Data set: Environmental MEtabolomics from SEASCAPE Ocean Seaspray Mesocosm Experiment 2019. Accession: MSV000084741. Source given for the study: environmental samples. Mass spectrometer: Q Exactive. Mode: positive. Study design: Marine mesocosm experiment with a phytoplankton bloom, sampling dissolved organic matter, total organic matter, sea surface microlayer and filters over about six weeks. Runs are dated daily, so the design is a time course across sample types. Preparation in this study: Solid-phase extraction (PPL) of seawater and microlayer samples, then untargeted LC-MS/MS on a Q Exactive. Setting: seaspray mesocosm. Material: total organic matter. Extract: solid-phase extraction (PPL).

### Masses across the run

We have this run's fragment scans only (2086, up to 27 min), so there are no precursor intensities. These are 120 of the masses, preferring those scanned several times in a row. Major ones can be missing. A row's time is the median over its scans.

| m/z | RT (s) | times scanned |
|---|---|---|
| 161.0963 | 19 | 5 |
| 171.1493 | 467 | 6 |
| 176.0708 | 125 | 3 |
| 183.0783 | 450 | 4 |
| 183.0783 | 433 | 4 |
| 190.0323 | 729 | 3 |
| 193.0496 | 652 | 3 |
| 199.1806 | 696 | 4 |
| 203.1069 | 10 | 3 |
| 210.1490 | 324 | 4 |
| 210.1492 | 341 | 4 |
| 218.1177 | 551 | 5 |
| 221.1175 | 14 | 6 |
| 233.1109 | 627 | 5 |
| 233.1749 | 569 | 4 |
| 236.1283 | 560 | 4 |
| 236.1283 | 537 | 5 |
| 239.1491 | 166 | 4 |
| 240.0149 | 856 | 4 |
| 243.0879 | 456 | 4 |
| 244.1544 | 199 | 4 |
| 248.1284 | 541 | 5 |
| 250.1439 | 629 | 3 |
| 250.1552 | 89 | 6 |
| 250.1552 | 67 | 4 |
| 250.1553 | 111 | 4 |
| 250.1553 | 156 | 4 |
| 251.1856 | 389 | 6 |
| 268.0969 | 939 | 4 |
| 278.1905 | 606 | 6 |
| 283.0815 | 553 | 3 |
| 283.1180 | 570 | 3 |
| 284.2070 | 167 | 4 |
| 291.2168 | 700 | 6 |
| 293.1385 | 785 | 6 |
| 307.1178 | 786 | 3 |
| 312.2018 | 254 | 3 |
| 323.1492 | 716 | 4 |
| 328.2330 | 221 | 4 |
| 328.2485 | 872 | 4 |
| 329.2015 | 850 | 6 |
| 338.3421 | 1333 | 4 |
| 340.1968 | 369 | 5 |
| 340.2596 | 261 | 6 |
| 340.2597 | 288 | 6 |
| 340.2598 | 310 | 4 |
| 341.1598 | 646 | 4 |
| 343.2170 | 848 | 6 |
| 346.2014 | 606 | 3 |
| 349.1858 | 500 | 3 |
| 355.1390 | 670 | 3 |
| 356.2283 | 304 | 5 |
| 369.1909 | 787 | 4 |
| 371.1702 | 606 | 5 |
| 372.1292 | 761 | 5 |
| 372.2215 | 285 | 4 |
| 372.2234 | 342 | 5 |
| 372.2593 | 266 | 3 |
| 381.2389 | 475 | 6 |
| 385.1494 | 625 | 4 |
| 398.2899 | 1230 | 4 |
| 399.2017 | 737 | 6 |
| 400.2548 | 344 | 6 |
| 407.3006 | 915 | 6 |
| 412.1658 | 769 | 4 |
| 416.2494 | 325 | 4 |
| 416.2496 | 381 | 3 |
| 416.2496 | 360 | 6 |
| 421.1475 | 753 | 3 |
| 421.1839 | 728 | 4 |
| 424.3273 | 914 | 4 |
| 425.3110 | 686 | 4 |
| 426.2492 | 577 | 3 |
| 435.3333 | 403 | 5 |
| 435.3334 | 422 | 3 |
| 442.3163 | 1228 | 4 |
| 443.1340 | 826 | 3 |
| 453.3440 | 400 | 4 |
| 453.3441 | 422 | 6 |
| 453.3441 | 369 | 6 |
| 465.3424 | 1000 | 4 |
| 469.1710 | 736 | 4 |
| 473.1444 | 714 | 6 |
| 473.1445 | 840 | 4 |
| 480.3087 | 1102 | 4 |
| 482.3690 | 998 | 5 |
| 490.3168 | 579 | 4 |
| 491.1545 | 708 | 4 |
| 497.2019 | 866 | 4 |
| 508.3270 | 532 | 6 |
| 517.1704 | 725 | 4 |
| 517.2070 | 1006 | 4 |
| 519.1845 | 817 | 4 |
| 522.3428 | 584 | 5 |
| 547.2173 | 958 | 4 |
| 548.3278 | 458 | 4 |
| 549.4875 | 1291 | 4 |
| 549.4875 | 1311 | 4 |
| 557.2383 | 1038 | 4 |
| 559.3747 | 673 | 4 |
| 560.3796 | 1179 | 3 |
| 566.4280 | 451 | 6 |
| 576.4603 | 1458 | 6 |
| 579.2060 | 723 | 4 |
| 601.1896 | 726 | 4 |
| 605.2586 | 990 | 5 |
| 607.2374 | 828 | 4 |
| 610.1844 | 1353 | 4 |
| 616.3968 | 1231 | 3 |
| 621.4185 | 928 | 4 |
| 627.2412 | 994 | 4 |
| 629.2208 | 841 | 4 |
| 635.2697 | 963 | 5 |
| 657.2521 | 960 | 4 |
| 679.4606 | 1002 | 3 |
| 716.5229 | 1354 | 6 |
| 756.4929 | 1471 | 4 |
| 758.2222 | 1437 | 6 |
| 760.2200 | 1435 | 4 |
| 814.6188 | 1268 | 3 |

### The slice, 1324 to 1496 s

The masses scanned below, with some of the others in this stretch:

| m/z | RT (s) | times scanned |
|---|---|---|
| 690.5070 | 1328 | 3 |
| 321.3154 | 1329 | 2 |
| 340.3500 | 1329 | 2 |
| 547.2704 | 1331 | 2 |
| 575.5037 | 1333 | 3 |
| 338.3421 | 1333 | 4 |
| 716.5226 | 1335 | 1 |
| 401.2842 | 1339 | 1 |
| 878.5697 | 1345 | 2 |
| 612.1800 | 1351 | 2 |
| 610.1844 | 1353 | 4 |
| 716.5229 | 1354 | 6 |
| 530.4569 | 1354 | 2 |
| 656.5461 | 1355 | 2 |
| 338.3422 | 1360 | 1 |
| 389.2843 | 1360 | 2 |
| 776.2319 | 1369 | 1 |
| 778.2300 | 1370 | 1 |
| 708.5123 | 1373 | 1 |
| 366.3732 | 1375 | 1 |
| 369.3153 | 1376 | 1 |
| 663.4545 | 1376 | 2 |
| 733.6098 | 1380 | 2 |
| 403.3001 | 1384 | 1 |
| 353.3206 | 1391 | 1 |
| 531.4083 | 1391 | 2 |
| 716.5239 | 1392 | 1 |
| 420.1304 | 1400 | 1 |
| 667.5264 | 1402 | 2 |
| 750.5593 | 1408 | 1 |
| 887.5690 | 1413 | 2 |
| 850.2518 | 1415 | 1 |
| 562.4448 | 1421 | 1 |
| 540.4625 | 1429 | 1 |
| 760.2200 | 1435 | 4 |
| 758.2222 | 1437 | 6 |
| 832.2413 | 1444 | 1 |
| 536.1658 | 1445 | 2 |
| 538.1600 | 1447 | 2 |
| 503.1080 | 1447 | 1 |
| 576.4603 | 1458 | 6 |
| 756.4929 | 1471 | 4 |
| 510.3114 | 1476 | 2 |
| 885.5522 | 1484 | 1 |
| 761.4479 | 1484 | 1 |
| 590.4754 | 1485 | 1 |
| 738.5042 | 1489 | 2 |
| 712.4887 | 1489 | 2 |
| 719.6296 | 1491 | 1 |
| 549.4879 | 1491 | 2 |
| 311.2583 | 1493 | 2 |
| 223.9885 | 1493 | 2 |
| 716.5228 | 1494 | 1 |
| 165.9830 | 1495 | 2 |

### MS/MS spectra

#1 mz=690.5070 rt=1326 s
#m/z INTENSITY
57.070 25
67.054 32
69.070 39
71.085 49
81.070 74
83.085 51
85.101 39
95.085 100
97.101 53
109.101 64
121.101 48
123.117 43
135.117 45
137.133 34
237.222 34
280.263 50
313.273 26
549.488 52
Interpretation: phosphatidylethanolamine; PE 32:1; C37H72NO8P; [M+H]+.
Fragment ions: 57.070: C4H9+ | 67.054: C5H7+ | 69.070: C5H9+ | 71.085: C5H11+ | 81.070: C6H9+ | 83.085: C6H11+ | 85.101: C6H13+ | 95.085: C7H11+ | 97.101: C7H13+ | 109.101: C8H13+ | 121.101: C9H13+ | 123.117: C9H15+ | 135.117: C10H15+ | 137.133: C10H17+ | 237.222: C16H29O+ | 280.263: C18H34NO+ | 313.273: C19H37O3+ | 549.488: C35H65O4+

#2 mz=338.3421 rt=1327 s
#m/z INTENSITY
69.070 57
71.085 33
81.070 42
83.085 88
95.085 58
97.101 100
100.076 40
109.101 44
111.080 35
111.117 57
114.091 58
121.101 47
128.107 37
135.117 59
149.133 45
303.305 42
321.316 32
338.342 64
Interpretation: Lipid FA 22:1 amide (C22H43NO, [M+H]+), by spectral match.
Fragment ions: 69.070: C5H9+ | 71.085: C5H11+ | 81.070: C6H9+ | 83.085: C6H11+ | 95.085: C7H11+ | 97.101: C7H13+ | 100.076: C5H10NO+ | 109.101: C8H13+ | 111.080: C7H11O+ | 111.117: C8H15+ | 114.091: C6H12NO+ | 121.101: C9H13+ | 128.107: C7H14NO+ | 135.117: C10H15+ | 149.133: C11H17+ | 303.305: C22H39+ | 321.316: C22H41O+ | 338.342: C22H44NO+ precursor

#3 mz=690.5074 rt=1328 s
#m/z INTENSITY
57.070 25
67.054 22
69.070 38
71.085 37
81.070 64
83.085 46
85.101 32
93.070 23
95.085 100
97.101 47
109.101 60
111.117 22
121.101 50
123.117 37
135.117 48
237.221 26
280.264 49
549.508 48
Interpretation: Lipid PE 32:1 (C37H72NO8P, [M+H]+); chains and positions are not fixed. Estimated probability 0.95.
Fragment ions: 57.070: C4H9+ | 67.054: C5H7+ | 69.070: C5H9+ | 71.085: C5H11+ | 81.070: C6H9+ | 83.085: C6H11+ | 85.101: C6H13+ | 93.070: C7H9+ | 95.085: C7H11+ | 97.101: C7H13+ | 109.101: C8H13+ | 111.117: C8H15+ | 121.101: C9H13+ | 123.117: C9H15+ | 135.117: C10H15+ | 237.221: C16H29O+ | 280.264: C18H34NO+

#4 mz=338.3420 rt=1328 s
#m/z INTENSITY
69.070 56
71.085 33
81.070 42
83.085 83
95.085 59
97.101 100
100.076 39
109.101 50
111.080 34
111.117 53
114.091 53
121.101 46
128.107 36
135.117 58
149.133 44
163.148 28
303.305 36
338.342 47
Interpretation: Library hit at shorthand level: FA 22:1 amide | C22H43NO | [M+H]+.
Fragment ions: 69.070: C5H9+ | 71.085: C5H11+ | 81.070: C6H9+ | 83.085: C6H11+ | 95.085: C7H11+ | 97.101: C7H13+ | 100.076: C5H10NO+ | 109.101: C8H13+ | 111.080: C7H11O+ | 111.117: C8H15+ | 114.091: C6H12NO+ | 121.101: C9H13+ | 128.107: C7H14NO+ | 135.117: C10H15+ | 149.133: C11H17+ | 163.148: C12H19+ | 303.305: C22H39+ | 338.342: C22H44NO+ precursor

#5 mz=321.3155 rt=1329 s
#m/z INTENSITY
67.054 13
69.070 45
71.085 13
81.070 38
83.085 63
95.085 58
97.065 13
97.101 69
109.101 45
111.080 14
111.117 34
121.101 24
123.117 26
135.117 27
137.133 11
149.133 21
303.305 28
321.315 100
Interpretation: Appears at about the same time as scan 2, and the two masses fit one molecule, C22H43NO, as [M+H]+ there and [M+H-NH3]+ here. The ion is then C22H41O+.
Fragment ions: 67.054: C5H7+ | 69.070: C5H9+ | 71.085: C5H11+ | 81.070: C6H9+ | 83.085: C6H11+ | 95.085: C7H11+ | 97.065: C6H9O+ | 97.101: C7H13+ | 109.101: C8H13+ | 111.080: C7H11O+ | 111.117: C8H15+ | 121.101: C9H13+ | 123.117: C9H15+ | 135.117: C10H15+ | 137.133: C10H17+ | 149.133: C11H17+ | 303.305: C22H39+ | 321.315: C22H41O+ precursor

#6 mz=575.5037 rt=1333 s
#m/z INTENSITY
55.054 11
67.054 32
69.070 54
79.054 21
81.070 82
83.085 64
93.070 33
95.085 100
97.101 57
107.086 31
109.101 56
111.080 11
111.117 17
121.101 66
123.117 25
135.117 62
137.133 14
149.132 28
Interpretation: C37H67O4+; most likely C37H68O5 as [M+H-H2O]+. No structure assigned. Estimated probability 0.91.
Fragment ions: 55.054: C4H7+ | 67.054: C5H7+ | 69.070: C5H9+ | 79.054: C6H7+ | 81.070: C6H9+ | 83.085: C6H11+ | 93.070: C7H9+ | 95.085: C7H11+ | 97.101: C7H13+ | 107.086: C8H11+ | 109.101: C8H13+ | 111.080: C7H11O+ | 111.117: C8H15+ | 121.101: C9H13+ | 123.117: C9H15+ | 135.117: C10H15+ | 137.133: C10H17+ | 149.132: C11H17+

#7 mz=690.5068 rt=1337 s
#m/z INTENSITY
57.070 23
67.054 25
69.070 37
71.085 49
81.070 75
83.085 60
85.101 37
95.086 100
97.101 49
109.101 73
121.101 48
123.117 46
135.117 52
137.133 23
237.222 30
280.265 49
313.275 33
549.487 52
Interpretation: [M+H]+ of PE 32:1, C37H72NO8P (rule-based lipid annotation). Only the total of carbons and double bonds is known.
Fragment ions: 57.070: C4H9+ | 67.054: C5H7+ | 69.070: C5H9+ | 71.085: C5H11+ | 81.070: C6H9+ | 83.085: C6H11+ | 85.101: C6H13+ | 95.086: C7H11+ | 97.101: C7H13+ | 109.101: C8H13+ | 121.101: C9H13+ | 123.117: C9H15+ | 135.117: C10H15+ | 137.133: C10H17+ | 237.222: C16H29O+ | 549.487: C35H65O4+

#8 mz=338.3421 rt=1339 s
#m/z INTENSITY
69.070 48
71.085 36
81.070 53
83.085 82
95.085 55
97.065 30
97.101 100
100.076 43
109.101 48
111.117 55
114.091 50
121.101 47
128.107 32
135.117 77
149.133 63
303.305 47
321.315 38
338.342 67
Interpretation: C22H43NO, seen as [M+H]+: FA 22:1 amide.
Fragment ions: 69.070: C5H9+ | 71.085: C5H11+ | 81.070: C6H9+ | 83.085: C6H11+ | 95.085: C7H11+ | 97.065: C6H9O+ | 97.101: C7H13+ | 100.076: C5H10NO+ | 109.101: C8H13+ | 111.117: C8H15+ | 114.091: C6H12NO+ | 121.101: C9H13+ | 128.107: C7H14NO+ | 135.117: C10H15+ | 149.133: C11H17+ | 303.305: C22H39+ | 321.315: C22H41O+ | 338.342: C22H44NO+ precursor

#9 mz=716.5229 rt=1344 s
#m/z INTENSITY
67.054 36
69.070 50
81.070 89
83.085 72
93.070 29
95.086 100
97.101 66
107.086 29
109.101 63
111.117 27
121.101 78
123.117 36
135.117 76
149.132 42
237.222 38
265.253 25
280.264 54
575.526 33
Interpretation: C39H75NO8P+; most likely C39H74NO8P as [M+H]+. No structure assigned. Estimated probability 0.98. Likely class: Glycerophospholipids.
Fragment ions: 67.054: C5H7+ | 69.070: C5H9+ | 81.070: C6H9+ | 83.085: C6H11+ | 93.070: C7H9+ | 95.086: C7H11+ | 97.101: C7H13+ | 107.086: C8H11+ | 109.101: C8H13+ | 111.117: C8H15+ | 121.101: C9H13+ | 123.117: C9H15+ | 135.117: C10H15+ | 149.132: C11H17+ | 237.222: C16H29O+ | 265.253: C18H33O+ | 280.264: C18H34NO+

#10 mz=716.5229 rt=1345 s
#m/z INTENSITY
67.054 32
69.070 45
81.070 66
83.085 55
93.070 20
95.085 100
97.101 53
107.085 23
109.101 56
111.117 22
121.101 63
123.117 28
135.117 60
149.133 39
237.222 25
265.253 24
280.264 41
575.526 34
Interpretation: C39H75NO8P+; most likely C39H74NO8P as [M+H]+. No structure assigned. Estimated probability 0.98.
Fragment ions: 67.054: C5H7+ | 69.070: C5H9+ | 81.070: C6H9+ | 83.085: C6H11+ | 93.070: C7H9+ | 95.085: C7H11+ | 97.101: C7H13+ | 107.085: C8H11+ | 109.101: C8H13+ | 111.117: C8H15+ | 121.101: C9H13+ | 123.117: C9H15+ | 135.117: C10H15+ | 149.133: C11H17+ | 237.222: C16H29O+ | 265.253: C18H33O+ | 280.264: C18H34NO+

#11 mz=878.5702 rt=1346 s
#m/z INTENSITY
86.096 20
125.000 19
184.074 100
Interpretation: phosphatidylcholine; PC 44:12; C52H80NO8P; [M+H]+.
Fragment ions: 86.096: C5H12N+ | 125.000: C2H6O4P+ | 184.074: C5H15NO4P+

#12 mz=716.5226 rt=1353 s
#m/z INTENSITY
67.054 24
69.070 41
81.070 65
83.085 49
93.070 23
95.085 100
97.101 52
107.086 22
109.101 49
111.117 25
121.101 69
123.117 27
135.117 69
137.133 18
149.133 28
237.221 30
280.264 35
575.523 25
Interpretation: C39H75NO8P+; most likely C39H74NO8P as [M+H]+. No structure assigned. Estimated probability 0.98. Likely class: Glycerophospholipids.
Fragment ions: 67.054: C5H7+ | 69.070: C5H9+ | 81.070: C6H9+ | 83.085: C6H11+ | 93.070: C7H9+ | 95.085: C7H11+ | 97.101: C7H13+ | 107.086: C8H11+ | 109.101: C8H13+ | 111.117: C8H15+ | 121.101: C9H13+ | 123.117: C9H15+ | 135.117: C10H15+ | 137.133: C10H17+ | 149.133: C11H17+ | 237.221: C16H29O+ | 280.264: C18H34NO+

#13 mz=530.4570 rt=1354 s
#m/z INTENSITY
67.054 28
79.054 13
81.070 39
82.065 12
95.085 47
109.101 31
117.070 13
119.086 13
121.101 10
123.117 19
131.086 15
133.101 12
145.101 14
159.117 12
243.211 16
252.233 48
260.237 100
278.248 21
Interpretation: Ion formula C34H60NO3+; adduct and structure open. Estimated probability 0.94.
Fragment ions: 67.054: C5H7+ | 79.054: C6H7+ | 81.070: C6H9+ | 82.065: C5H8N+ | 95.085: C7H11+ | 109.101: C8H13+ | 117.070: C9H9+ | 119.086: C9H11+ | 121.101: C9H13+ | 123.117: C9H15+ | 131.086: C10H11+ | 133.101: C10H13+ | 145.101: C11H13+ | 159.117: C12H15+ | 243.211: C18H27+ | 252.233: C16H30NO+ | 260.237: C18H30N+ | 278.248: C18H32NO+

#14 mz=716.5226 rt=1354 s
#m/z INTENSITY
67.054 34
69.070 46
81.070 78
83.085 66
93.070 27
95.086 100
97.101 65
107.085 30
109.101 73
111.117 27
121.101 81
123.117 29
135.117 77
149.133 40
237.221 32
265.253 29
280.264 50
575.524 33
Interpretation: C39H75NO8P+; most likely C39H74NO8P as [M+H]+. No structure assigned. Estimated probability 0.98. Likely class: Glycerophospholipids.
Fragment ions: 67.054: C5H7+ | 69.070: C5H9+ | 81.070: C6H9+ | 83.085: C6H11+ | 93.070: C7H9+ | 95.086: C7H11+ | 97.101: C7H13+ | 107.085: C8H11+ | 109.101: C8H13+ | 111.117: C8H15+ | 121.101: C9H13+ | 123.117: C9H15+ | 135.117: C10H15+ | 149.133: C11H17+ | 237.221: C16H29O+ | 265.253: C18H33O+ | 280.264: C18H34NO+

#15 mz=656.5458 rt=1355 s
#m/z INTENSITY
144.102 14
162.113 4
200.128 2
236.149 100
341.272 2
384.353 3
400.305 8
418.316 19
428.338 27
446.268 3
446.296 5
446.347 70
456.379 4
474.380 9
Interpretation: Level 3: DGTS 28:0 | C38H73NO7 | [M+H]+.
Fragment ions: 144.102: C7H14NO2+ | 162.113: C7H16NO3+ | 236.149: C10H22NO5+ | 418.316: C22H44NO6+ | 428.338: C24H46NO5+ | 446.347: C24H48NO6+ | 474.380: C26H52NO6+

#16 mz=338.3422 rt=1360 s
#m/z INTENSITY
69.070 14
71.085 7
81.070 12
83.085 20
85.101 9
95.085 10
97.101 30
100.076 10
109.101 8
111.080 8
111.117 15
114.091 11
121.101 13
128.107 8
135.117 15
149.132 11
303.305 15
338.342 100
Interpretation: Lipid FA 22:1 amide (C22H43NO, [M+H]+); chains and positions are not fixed. Estimated probability 0.93.
Fragment ions: 69.070: C5H9+ | 71.085: C5H11+ | 81.070: C6H9+ | 83.085: C6H11+ | 85.101: C6H13+ | 95.085: C7H11+ | 97.101: C7H13+ | 100.076: C5H10NO+ | 109.101: C8H13+ | 111.080: C7H11O+ | 111.117: C8H15+ | 114.091: C6H12NO+ | 121.101: C9H13+ | 128.107: C7H14NO+ | 135.117: C10H15+ | 149.132: C11H17+ | 303.305: C22H39+ | 338.342: C22H44NO+ precursor

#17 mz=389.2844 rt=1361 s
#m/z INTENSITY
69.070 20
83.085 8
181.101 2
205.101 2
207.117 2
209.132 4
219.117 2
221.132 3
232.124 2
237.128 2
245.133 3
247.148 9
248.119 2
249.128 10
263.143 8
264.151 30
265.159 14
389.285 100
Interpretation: Precursor ion composition C28H37O+; no structure assigned.
Fragment ions: 69.070: C5H9+ | 83.085: C6H11+ | 181.101: C14H13+ | 205.101: C16H13+ | 207.117: C16H15+ | 209.132: C16H17+ | 219.117: C17H15+ | 221.132: C17H17+ | 237.128: C17H17O+ | 245.133: C19H17+ | 247.148: C19H19+ | 249.128: C18H17O+ | 263.143: C19H19O+ | 264.151: C19H20O+• | 265.159: C19H21O+ | 389.285: C28H37O+ precursor

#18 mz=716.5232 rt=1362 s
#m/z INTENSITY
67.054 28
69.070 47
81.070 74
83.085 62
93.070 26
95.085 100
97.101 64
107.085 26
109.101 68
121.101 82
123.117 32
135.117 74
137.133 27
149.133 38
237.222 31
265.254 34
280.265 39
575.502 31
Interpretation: [M+H]+ of PE 34:2, C39H74NO8P (rule-based lipid annotation).
Fragment ions: 67.054: C5H7+ | 69.070: C5H9+ | 81.070: C6H9+ | 83.085: C6H11+ | 93.070: C7H9+ | 95.085: C7H11+ | 97.101: C7H13+ | 107.085: C8H11+ | 109.101: C8H13+ | 121.101: C9H13+ | 123.117: C9H15+ | 135.117: C10H15+ | 137.133: C10H17+ | 149.133: C11H17+ | 237.222: C16H29O+ | 575.502: C37H67O4+

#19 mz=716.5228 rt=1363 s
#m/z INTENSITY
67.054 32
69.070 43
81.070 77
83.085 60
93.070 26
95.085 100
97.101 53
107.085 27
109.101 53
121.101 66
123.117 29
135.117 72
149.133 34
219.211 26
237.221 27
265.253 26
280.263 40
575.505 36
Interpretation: [M+H]+ of PE 34:2, C39H74NO8P (rule-based lipid annotation).
Fragment ions: 67.054: C5H7+ | 69.070: C5H9+ | 81.070: C6H9+ | 83.085: C6H11+ | 93.070: C7H9+ | 95.085: C7H11+ | 97.101: C7H13+ | 107.085: C8H11+ | 109.101: C8H13+ | 121.101: C9H13+ | 123.117: C9H15+ | 135.117: C10H15+ | 149.133: C11H17+ | 219.211: C16H27+ | 237.221: C16H29O+ | 265.253: C18H33O+ | 280.263: C18H34NO+ | 575.505: C37H67O4+

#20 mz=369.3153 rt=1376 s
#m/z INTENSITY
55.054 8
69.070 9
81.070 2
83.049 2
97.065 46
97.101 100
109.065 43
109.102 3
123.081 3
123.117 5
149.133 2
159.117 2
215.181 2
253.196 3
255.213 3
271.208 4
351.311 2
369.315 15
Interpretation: C26H41O+; most likely C26H40O as [M+H]+. No structure assigned. Estimated probability 0.96. Likely class: Steroids and steroid derivatives.
Fragment ions: 55.054: C4H7+ | 69.070: C5H9+ | 97.065: C6H9O+ | 97.101: C7H13+ | 109.065: C7H9O+ | 123.117: C9H15+ | 369.315: C26H41O+ precursor
Structure candidates for C26H40O [M+H]+, most likely first: 26,27-Dinorergosta-4,22-dien-3-one, CC(C)C=CC(C)C1CCC2C3CCC4=CC(=O)CCC4(C)C3CCC12C: 0.32 | C=CCCCC(C)C1CCC2C3CCC4=CC(=O)CCC4(C)C3CCC12C: 0.06 | not listed: 0.62

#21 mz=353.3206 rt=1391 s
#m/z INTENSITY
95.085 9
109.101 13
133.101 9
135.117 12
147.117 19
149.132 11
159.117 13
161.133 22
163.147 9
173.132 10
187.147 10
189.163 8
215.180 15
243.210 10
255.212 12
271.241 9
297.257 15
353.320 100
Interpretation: Ion formula C26H41+; adduct and structure open. Estimated probability 0.96.
Fragment ions: 95.085: C7H11+ | 109.101: C8H13+ | 133.101: C10H13+ | 135.117: C10H15+ | 147.117: C11H15+ | 149.132: C11H17+ | 159.117: C12H15+ | 161.133: C12H17+ | 163.147: C12H19+ | 173.132: C13H17+ | 215.180: C16H23+ | 271.241: C20H31+ | 297.257: C22H33+ | 353.320: C26H41+ precursor

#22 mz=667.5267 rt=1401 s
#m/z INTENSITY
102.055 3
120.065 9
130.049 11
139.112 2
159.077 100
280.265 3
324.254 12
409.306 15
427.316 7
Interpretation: C38H71N2O7+; most likely C38H70N2O7 as [M+H]+. No structure assigned. Estimated probability 0.98.
Fragment ions: 120.065: C4H10NO3+ | 130.049: C5H8NO3+ | 159.077: C6H11N2O3+ | 324.254: C19H34NO3+ | 409.306: C23H41N2O4+ | 427.316: C23H43N2O5+
Structure candidates for C38H70N2O7 [M+H]+, most likely first: COC(=O)C(CO)NC(=O)CNC(=O)CC(CCCCCCCCCCCC(C)C)OC(=O)CCC=CCCCCCCCC(C)C: 0.30 | CC(C)CCCCCCCC=CCCC(=O)OC(CCCCCCCCCCCC(C)C)CC(=O)NCC(=O)NC(C(=O)O)C(C)O (in silico): 0.04 | not listed: 0.66

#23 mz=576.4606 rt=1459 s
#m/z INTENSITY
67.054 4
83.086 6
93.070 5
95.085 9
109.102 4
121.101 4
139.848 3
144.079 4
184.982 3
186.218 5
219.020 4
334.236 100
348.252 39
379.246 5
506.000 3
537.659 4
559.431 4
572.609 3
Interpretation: C33H63NNaO5+; most likely C33H63NO5 as [M+Na]+. No structure assigned. Estimated probability 0.95. Likely class: Carboxylic acids and derivatives.
Fragment ions: 83.086: C6H11+ | 93.070: C7H9+ | 95.085: C7H11+ | 109.102: C8H13+ | 334.236: C18H33NNaO3+ | 348.252: C19H35NNaO3+ | 379.246: C20H36NaO5+

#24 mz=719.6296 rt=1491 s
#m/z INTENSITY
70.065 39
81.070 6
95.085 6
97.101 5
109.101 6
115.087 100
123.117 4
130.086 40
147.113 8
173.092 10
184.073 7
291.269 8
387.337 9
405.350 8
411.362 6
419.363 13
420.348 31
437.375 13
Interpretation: Tentatively CCCCCCCC=CCC=CCCCCCCCCCCCCCC(=O)OC(CCCCCC)CCCCCC(=O)NC(CCCN)C(=O)O or a related isomer (C44H82N2O5, [M+H]+). Estimated probability 0.52.
Fragment ions: 70.065: C4H8N+ | 81.070: C6H9+ | 95.085: C7H11+ | 97.101: C7H13+ | 109.101: C8H13+ | 115.087: C5H11N2O+ | 123.117: C9H15+ | 130.086: C6H12NO2+ | 147.113: C6H15N2O2+ | 173.092: C7H13N2O3+ | 291.269: C20H35O+ | 387.337: C25H43N2O+ | 419.363: C26H47N2O2+ | 420.348: C26H46NO3+ | 437.375: C26H49N2O3+

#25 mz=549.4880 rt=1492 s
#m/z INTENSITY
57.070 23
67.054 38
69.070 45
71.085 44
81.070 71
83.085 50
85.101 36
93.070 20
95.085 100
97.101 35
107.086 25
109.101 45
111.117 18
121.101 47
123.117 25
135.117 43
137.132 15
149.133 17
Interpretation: Ion formula C35H65O4+; adduct and structure open. Estimated probability 1.00.
Fragment ions: 57.070: C4H9+ | 67.054: C5H7+ | 69.070: C5H9+ | 71.085: C5H11+ | 81.070: C6H9+ | 83.085: C6H11+ | 85.101: C6H13+ | 93.070: C7H9+ | 95.085: C7H11+ | 97.101: C7H13+ | 107.086: C8H11+ | 109.101: C8H13+ | 111.117: C8H15+ | 121.101: C9H13+ | 123.117: C9H15+ | 135.117: C10H15+ | 137.132: C10H17+ | 149.133: C11H17+

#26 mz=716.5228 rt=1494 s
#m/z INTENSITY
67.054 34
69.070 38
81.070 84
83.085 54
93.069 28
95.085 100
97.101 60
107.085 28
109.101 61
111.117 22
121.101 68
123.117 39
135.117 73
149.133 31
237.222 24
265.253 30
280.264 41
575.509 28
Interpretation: C39H75NO8P+; most likely C39H74NO8P as [M+H]+. No structure assigned. Estimated probability 0.95.
Fragment ions: 67.054: C5H7+ | 69.070: C5H9+ | 81.070: C6H9+ | 83.085: C6H11+ | 93.069: C7H9+ | 95.085: C7H11+ | 97.101: C7H13+ | 107.085: C8H11+ | 109.101: C8H13+ | 111.117: C8H15+ | 121.101: C9H13+ | 123.117: C9H15+ | 135.117: C10H15+ | 149.133: C11H17+ | 237.222: C16H29O+ | 265.253: C18H33O+ | 280.264: C18H34NO+

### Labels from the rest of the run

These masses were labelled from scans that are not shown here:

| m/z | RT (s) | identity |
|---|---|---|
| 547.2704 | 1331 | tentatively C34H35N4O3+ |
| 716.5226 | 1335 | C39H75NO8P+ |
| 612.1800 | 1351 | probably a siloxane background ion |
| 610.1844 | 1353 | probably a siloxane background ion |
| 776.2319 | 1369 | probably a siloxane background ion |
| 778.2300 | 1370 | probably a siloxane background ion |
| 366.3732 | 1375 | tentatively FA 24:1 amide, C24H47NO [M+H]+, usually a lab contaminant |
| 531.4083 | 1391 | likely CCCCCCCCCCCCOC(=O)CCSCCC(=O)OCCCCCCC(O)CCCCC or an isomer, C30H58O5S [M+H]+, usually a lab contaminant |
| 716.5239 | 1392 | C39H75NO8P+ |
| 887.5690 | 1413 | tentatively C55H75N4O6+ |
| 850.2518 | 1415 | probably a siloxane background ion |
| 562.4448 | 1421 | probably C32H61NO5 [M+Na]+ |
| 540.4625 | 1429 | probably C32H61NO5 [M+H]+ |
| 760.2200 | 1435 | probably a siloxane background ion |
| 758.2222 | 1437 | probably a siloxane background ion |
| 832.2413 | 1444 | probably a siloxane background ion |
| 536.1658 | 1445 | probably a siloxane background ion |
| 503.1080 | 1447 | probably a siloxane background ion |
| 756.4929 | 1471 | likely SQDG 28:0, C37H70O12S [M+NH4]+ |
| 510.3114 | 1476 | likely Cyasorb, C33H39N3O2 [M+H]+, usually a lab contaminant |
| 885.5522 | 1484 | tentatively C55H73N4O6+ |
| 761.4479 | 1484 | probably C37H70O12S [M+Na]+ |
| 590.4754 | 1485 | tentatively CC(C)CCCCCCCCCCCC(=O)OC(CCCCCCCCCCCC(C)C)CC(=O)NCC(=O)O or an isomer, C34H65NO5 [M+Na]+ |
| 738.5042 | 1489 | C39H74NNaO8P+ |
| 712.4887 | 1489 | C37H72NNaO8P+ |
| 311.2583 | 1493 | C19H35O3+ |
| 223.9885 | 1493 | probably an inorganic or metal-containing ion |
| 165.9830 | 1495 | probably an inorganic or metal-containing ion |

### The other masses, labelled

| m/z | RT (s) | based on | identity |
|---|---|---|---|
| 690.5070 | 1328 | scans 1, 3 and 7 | PE 32:1, C37H72NO8P [M+H]+ |
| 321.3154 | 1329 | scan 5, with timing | probably [M+H-NH3]+ of the molecule that gives 338.3421 (putatively FA 22:1 amide), usually a lab contaminant |
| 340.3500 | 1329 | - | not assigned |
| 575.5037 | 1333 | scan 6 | probably C37H68O5 [M+H-H2O]+ |
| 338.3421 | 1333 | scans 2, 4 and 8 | putatively FA 22:1 amide, C22H43NO [M+H]+, usually a lab contaminant |
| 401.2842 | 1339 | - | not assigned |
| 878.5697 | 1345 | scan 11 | PC 44:12, C52H80NO8P [M+H]+ |
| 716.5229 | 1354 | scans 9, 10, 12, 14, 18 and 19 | PE 34:2, C39H74NO8P [M+H]+ |
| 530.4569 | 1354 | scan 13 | C34H60NO3+ |
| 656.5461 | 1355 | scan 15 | DGTS 28:0, C38H73NO7 [M+H]+ |
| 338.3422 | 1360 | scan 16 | FA 22:1 amide, C22H43NO [M+H]+, usually a lab contaminant |
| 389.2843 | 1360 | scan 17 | C28H37O+ |
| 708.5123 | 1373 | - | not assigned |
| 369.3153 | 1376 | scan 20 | probably C26H40O [M+H]+ |
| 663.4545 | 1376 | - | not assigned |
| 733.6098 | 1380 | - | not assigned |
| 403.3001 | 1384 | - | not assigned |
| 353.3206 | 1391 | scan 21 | C26H41+ |
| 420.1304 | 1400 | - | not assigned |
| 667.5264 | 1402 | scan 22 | probably C38H70N2O7 [M+H]+ |
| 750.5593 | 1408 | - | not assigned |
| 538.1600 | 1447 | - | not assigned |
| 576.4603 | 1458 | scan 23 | probably C33H63NO5 [M+Na]+ |
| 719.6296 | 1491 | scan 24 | tentatively CCCCCCCC=CCC=CCCCCCCCCCCCCCC(=O)OC(CCCCCC)CCCCCC(=O)NC(CCCN)C(=O)O or an isomer, C44H82N2O5 [M+H]+ |
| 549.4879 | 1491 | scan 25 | C35H65O4+ |
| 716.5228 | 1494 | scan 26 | probably C39H74NO8P [M+H]+ |

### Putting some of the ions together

- At 1333 s, 2 masses probably come from one molecule, putatively FA 22:1 amide (C22H43NO), usually a lab contaminant: 338.3421 [M+H]+ and 321.3154 [M+H-NH3]+.